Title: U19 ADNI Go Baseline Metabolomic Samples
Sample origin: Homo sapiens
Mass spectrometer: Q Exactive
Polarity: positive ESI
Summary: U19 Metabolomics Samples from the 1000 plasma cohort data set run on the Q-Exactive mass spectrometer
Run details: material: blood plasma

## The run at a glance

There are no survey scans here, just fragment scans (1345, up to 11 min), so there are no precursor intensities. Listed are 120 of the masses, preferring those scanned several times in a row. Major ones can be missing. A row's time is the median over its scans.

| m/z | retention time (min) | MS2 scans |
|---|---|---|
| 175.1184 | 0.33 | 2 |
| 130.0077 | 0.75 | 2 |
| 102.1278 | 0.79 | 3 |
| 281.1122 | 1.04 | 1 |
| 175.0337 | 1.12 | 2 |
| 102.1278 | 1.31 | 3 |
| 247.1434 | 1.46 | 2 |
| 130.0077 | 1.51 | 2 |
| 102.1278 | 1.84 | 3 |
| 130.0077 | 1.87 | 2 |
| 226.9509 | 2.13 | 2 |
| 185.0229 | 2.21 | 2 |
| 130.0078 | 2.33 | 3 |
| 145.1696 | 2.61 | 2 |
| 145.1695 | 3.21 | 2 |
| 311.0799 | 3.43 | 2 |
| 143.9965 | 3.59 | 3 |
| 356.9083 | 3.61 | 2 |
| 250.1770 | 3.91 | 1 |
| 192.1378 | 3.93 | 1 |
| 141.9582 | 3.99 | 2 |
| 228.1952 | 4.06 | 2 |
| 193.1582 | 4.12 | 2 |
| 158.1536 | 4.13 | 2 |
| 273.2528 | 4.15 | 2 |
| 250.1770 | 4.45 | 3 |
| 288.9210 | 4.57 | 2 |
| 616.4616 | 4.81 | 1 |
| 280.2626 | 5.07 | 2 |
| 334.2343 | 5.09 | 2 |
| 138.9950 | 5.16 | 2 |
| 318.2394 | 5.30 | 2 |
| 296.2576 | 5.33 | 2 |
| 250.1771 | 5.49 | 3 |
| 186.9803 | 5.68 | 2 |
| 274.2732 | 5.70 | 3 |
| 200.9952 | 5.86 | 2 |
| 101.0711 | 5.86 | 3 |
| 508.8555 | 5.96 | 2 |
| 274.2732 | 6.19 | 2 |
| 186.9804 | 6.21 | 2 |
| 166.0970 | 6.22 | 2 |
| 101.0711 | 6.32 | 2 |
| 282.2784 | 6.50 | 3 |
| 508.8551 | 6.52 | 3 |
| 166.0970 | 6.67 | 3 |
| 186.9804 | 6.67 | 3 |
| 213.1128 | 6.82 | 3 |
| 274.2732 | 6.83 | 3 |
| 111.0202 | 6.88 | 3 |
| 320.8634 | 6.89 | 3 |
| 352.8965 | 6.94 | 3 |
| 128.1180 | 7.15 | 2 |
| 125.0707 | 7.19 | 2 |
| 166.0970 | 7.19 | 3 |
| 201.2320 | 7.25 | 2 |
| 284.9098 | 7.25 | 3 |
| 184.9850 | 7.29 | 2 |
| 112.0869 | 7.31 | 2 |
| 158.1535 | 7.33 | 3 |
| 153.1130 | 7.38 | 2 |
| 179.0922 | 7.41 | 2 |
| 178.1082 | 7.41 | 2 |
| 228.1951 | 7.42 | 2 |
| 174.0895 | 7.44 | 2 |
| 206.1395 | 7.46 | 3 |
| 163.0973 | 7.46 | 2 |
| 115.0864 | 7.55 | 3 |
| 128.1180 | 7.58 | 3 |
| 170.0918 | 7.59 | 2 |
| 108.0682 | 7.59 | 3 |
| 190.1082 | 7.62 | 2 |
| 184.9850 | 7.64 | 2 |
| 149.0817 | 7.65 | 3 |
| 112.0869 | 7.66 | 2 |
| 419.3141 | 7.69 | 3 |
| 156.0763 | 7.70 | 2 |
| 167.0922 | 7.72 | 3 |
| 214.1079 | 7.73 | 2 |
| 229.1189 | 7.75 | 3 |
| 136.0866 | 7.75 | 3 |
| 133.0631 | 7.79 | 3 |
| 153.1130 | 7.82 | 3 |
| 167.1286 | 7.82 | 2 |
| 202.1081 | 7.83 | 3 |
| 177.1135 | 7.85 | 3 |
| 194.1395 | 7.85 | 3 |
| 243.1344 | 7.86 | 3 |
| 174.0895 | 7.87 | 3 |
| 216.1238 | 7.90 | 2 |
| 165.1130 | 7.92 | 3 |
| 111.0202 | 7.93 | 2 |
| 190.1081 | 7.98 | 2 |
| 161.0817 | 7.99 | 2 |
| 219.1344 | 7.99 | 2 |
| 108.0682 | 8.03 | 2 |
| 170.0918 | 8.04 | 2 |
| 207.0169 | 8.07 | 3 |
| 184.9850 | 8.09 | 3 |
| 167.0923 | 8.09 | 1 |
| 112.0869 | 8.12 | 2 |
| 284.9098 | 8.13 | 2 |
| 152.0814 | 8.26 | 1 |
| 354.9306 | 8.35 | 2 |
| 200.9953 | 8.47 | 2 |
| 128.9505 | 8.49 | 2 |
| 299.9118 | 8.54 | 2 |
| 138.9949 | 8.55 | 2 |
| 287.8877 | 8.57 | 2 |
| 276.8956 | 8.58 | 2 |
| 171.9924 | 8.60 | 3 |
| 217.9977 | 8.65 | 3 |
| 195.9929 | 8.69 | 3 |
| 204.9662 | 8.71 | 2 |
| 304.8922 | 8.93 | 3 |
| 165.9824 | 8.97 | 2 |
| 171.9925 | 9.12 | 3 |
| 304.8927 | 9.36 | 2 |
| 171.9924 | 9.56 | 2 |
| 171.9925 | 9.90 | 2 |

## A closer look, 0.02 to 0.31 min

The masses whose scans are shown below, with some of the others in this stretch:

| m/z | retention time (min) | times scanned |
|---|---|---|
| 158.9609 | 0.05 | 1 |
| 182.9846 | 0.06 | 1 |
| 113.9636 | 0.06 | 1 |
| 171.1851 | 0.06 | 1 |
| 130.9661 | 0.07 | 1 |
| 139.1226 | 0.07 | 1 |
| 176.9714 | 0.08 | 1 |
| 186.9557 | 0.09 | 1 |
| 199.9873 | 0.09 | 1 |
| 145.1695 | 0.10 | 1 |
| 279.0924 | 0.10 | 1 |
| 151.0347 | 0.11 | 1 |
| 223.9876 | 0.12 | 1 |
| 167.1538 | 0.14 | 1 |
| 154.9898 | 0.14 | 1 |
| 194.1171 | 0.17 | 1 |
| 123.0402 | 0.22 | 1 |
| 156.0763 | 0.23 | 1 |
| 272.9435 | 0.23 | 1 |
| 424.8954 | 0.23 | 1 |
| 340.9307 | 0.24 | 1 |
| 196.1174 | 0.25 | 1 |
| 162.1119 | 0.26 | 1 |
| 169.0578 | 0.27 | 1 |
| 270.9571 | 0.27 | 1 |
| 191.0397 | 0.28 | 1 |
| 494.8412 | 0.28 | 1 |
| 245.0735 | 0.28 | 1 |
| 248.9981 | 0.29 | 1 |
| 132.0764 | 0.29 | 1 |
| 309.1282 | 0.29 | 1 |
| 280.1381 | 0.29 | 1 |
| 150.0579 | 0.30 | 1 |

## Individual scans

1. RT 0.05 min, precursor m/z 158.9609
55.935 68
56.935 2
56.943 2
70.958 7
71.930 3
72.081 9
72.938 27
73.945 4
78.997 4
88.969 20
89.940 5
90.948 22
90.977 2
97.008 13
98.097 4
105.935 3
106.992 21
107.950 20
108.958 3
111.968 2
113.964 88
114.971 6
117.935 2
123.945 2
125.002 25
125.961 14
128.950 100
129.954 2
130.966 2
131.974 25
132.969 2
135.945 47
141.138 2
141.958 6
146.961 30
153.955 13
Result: Reads as inorganic or metal-containing ion.

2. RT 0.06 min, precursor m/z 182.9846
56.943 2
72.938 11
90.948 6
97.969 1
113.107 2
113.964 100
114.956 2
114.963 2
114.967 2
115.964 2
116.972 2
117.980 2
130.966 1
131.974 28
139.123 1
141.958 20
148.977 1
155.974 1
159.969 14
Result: Reads as inorganic or metal-containing ion.

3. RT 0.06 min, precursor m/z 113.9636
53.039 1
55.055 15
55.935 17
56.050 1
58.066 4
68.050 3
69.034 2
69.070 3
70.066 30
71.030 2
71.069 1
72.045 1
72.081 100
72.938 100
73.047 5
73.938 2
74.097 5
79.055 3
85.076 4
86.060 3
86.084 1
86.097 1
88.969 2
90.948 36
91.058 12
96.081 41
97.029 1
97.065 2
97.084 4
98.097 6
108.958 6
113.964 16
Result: Probably not a sample metabolite as such: iron adduct ion, FeC2H4NO+. A better scan would help confirm this.

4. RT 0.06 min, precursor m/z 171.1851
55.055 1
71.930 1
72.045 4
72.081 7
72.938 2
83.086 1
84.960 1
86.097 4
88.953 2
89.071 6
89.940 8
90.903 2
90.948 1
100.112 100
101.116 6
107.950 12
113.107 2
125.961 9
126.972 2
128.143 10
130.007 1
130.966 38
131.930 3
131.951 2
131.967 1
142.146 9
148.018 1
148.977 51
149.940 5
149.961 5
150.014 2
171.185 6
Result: Composition C10H23N2+; not identified further. A better scan would help confirm this. Much of the strong signal is not assigned to this ion.

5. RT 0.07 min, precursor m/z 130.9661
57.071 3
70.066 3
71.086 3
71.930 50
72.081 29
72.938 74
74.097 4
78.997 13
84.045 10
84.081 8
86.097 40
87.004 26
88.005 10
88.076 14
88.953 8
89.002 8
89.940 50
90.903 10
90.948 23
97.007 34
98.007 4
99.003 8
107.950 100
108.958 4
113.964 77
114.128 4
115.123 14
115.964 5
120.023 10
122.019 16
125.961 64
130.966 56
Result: Probably not a sample metabolite as such: iron adduct ion, FeC2H5NO2+.

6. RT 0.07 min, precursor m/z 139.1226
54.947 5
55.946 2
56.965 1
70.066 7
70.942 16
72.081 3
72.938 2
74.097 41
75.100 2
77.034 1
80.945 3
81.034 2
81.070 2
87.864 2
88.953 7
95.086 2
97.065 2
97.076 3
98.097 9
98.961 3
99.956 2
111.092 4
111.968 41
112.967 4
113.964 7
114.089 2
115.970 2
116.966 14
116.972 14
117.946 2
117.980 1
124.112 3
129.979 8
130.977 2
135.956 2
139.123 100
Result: Ion formula probably C8H15N2+. This spectrum alone may not be enough to confirm it.

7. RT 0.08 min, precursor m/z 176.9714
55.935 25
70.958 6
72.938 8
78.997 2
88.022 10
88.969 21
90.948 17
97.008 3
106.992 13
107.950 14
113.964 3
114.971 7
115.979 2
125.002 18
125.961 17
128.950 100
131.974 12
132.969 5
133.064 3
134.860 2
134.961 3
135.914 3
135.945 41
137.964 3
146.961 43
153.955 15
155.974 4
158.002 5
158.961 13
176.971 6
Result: Reads as inorganic or metal-containing ion.

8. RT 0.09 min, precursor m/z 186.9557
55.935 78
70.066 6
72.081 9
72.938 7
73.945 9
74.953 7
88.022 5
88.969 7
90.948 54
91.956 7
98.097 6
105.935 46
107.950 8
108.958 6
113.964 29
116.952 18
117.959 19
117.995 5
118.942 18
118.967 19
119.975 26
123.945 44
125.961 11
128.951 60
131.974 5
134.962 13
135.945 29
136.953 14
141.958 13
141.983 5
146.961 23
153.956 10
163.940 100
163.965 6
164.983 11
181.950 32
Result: Reads as inorganic or metal-containing ion.

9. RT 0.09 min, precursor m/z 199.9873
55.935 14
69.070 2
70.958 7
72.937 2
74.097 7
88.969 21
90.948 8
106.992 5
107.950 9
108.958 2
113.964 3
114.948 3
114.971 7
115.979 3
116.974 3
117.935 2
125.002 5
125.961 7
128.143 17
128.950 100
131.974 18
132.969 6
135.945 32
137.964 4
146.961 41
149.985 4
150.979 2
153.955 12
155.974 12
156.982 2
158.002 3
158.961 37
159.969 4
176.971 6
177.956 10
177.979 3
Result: Reads as inorganic or metal-containing ion.

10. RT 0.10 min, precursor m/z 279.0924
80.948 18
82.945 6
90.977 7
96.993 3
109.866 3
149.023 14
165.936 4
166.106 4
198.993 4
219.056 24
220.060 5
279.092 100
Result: Composition C18H16OP+; not identified further. A better scan would help confirm this.

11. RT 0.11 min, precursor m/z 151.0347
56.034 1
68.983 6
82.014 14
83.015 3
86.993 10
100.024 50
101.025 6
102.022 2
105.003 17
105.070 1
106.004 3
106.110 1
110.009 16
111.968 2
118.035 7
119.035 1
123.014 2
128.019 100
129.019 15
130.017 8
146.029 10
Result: Probably not a sample metabolite as such: magnesium adduct ion, MgC5H7N2O2+.

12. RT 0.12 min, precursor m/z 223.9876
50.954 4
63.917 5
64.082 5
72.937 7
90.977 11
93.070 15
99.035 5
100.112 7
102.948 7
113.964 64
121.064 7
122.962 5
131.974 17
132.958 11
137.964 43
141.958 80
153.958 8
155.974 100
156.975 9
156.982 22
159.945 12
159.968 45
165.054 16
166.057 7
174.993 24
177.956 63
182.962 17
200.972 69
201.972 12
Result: Reads as inorganic or metal-containing ion.

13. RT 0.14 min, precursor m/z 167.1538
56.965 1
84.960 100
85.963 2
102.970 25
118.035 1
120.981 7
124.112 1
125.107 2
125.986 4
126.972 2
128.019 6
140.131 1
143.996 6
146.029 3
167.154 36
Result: Ion formula probably C10H19N2+. This spectrum alone may not be enough to confirm it. Much of the strong signal is not assigned to this ion.

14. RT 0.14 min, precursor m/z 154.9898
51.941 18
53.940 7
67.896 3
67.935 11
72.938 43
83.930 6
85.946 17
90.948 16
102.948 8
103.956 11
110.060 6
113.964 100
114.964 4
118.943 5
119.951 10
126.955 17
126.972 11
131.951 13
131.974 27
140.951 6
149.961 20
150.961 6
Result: Reads as inorganic or metal-containing ion.

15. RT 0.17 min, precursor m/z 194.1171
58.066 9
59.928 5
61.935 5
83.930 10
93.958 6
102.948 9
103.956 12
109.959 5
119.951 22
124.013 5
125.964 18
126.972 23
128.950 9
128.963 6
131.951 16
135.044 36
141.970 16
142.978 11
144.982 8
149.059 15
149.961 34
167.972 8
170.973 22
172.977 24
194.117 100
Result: Losses from the precursor: C2H7N to 149.059, C3H9N to 135.044. Ion formula probably C11H16NO2+. A better scan would help confirm this. Much of the strong signal is not assigned to this ion.

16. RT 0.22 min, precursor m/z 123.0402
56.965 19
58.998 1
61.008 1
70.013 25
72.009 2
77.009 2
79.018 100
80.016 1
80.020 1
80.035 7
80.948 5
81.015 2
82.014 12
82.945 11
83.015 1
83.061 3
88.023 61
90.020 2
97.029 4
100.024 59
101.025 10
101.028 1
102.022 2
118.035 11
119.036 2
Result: Probably not a sample metabolite as such: magnesium adduct ion, MgC4H7N2O+. A better scan would help confirm this.

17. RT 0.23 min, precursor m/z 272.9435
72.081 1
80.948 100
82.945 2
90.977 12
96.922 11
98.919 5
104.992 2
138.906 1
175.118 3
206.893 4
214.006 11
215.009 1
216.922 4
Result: Reads as inorganic or metal-containing ion.

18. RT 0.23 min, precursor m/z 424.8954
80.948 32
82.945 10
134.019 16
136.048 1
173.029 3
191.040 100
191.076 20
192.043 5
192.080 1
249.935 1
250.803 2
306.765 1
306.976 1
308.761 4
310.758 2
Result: Reads as inorganic or metal-containing ion. A better scan would help confirm this.

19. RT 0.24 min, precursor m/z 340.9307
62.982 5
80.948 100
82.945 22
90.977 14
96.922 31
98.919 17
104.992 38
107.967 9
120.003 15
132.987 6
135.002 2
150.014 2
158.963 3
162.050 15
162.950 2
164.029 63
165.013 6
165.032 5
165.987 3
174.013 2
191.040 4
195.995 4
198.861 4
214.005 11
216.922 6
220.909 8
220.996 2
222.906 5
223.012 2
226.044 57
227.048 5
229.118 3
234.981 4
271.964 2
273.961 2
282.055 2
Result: Reads as inorganic or metal-containing ion. A better scan would help confirm this.

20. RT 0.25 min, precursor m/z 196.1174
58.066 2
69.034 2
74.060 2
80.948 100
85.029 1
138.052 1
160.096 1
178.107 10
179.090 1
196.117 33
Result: Losses from the precursor: H2O to 178.107. Likely formula C7H17NO5 ([M+H]+, ion C7H18NO5+). Much of the strong signal is not assigned to this ion.

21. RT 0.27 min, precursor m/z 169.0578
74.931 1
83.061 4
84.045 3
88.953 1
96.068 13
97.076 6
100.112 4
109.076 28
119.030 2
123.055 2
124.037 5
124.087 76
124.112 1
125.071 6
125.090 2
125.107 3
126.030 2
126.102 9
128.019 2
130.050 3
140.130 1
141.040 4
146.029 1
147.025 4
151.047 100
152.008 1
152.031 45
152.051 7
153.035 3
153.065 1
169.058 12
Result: Assigned product ions: 152.031 C5H7NNaO3+, 151.047 C5H8N2NaO2+, 124.037 C4H7NNaO2+, 83.061 C4H7N2+. C5H10N2O3, seen as [M+Na]+; assigned to Glutamine, NC(=O)CCC(N)C(=O)O. Likely class: Carboxylic acids and derivatives.
Structure candidates for C5H10N2O3 [M+Na]+, most likely first: 0.94 Glutamine, NC(=O)CCC(N)C(=O)O; 0.06 other

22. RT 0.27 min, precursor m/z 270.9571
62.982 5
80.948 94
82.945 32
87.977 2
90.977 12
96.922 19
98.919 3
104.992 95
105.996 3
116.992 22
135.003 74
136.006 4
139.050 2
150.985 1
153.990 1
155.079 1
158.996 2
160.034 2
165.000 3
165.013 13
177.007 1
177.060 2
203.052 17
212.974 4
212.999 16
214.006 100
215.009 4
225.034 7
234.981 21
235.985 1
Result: Reads as inorganic or metal-containing ion. A better scan would help confirm this.

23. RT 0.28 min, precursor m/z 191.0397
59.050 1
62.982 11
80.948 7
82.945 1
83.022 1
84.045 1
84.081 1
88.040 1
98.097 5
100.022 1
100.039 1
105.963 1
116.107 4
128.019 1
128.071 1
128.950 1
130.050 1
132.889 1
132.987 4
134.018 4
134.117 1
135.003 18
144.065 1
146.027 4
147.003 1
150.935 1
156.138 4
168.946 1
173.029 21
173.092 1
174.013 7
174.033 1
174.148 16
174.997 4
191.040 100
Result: Elutes with scan 21, and the two masses fit one molecule, C5H10N2O3, as [M+Na]+ there and [M+2Na-H]+ here. From this scan alone: Losses from the precursor: NH3 to 174.013, H2O to 173.029.

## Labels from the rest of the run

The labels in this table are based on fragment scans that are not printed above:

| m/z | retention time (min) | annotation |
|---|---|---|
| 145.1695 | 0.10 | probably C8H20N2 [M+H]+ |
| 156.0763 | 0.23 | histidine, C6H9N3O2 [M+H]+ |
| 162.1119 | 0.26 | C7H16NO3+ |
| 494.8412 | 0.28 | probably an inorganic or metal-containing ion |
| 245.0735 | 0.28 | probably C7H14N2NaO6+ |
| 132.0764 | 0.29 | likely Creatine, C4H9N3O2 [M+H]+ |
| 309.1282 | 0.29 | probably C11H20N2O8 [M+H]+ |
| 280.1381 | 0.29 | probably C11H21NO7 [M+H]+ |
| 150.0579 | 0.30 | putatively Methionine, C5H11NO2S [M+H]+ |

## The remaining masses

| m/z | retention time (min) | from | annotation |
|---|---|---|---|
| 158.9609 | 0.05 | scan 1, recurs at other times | probably an inorganic or metal-containing ion (perhaps background, or a peak's tail) |
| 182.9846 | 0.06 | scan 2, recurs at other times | probably an inorganic or metal-containing ion (perhaps background, or a peak's tail) |
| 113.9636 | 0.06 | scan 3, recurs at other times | probably an iron adduct ion (perhaps background, or a peak's tail) |
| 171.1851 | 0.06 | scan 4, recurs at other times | probably C10H23N2+ (the spectrum may be mixed) (perhaps background, or a peak's tail) |
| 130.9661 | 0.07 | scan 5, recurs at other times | probably an iron adduct ion (perhaps background, or a peak's tail) |
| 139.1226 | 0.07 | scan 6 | tentatively C8H15N2+ |
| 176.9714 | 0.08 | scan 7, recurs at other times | probably an inorganic or metal-containing ion (perhaps background, or a peak's tail) |
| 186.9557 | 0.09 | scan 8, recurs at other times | probably an inorganic or metal-containing ion (perhaps background, or a peak's tail) |
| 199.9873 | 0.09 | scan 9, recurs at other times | probably an inorganic or metal-containing ion (perhaps background, or a peak's tail) |
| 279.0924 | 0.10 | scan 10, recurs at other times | probably C18H16OP+ (perhaps background, or a peak's tail) |
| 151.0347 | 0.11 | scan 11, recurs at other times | probably a magnesium adduct ion (perhaps background, or a peak's tail) |
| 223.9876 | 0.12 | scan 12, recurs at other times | probably an inorganic or metal-containing ion (perhaps background, or a peak's tail) |
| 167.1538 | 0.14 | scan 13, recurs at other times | tentatively C10H19N2+ (the spectrum may be mixed) (perhaps background, or a peak's tail) |
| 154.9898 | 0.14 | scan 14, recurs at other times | probably an inorganic or metal-containing ion (perhaps background, or a peak's tail) |
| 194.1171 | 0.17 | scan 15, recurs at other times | tentatively C11H16NO2+ (the spectrum may be mixed) (perhaps background, or a peak's tail) |
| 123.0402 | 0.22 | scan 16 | probably a magnesium adduct ion |
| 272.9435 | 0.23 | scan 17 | probably an inorganic or metal-containing ion |
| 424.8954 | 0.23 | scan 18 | probably an inorganic or metal-containing ion |
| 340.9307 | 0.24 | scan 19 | probably an inorganic or metal-containing ion |
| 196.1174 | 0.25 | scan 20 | probably C7H17NO5 [M+H]+ (the spectrum may be mixed) |
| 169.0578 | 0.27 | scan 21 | Glutamine, C5H10N2O3 [M+Na]+ |
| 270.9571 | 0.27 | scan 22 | probably an inorganic or metal-containing ion |
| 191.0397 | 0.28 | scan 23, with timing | probably [M+2Na-H]+ of the molecule that gives 169.0578 (Glutamine) |
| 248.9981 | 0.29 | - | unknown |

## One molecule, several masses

- At 0.27 min, 2 masses probably come from one molecule, Glutamine (C5H10N2O3): 169.0578 [M+Na]+ and 191.0397 [M+2Na-H]+.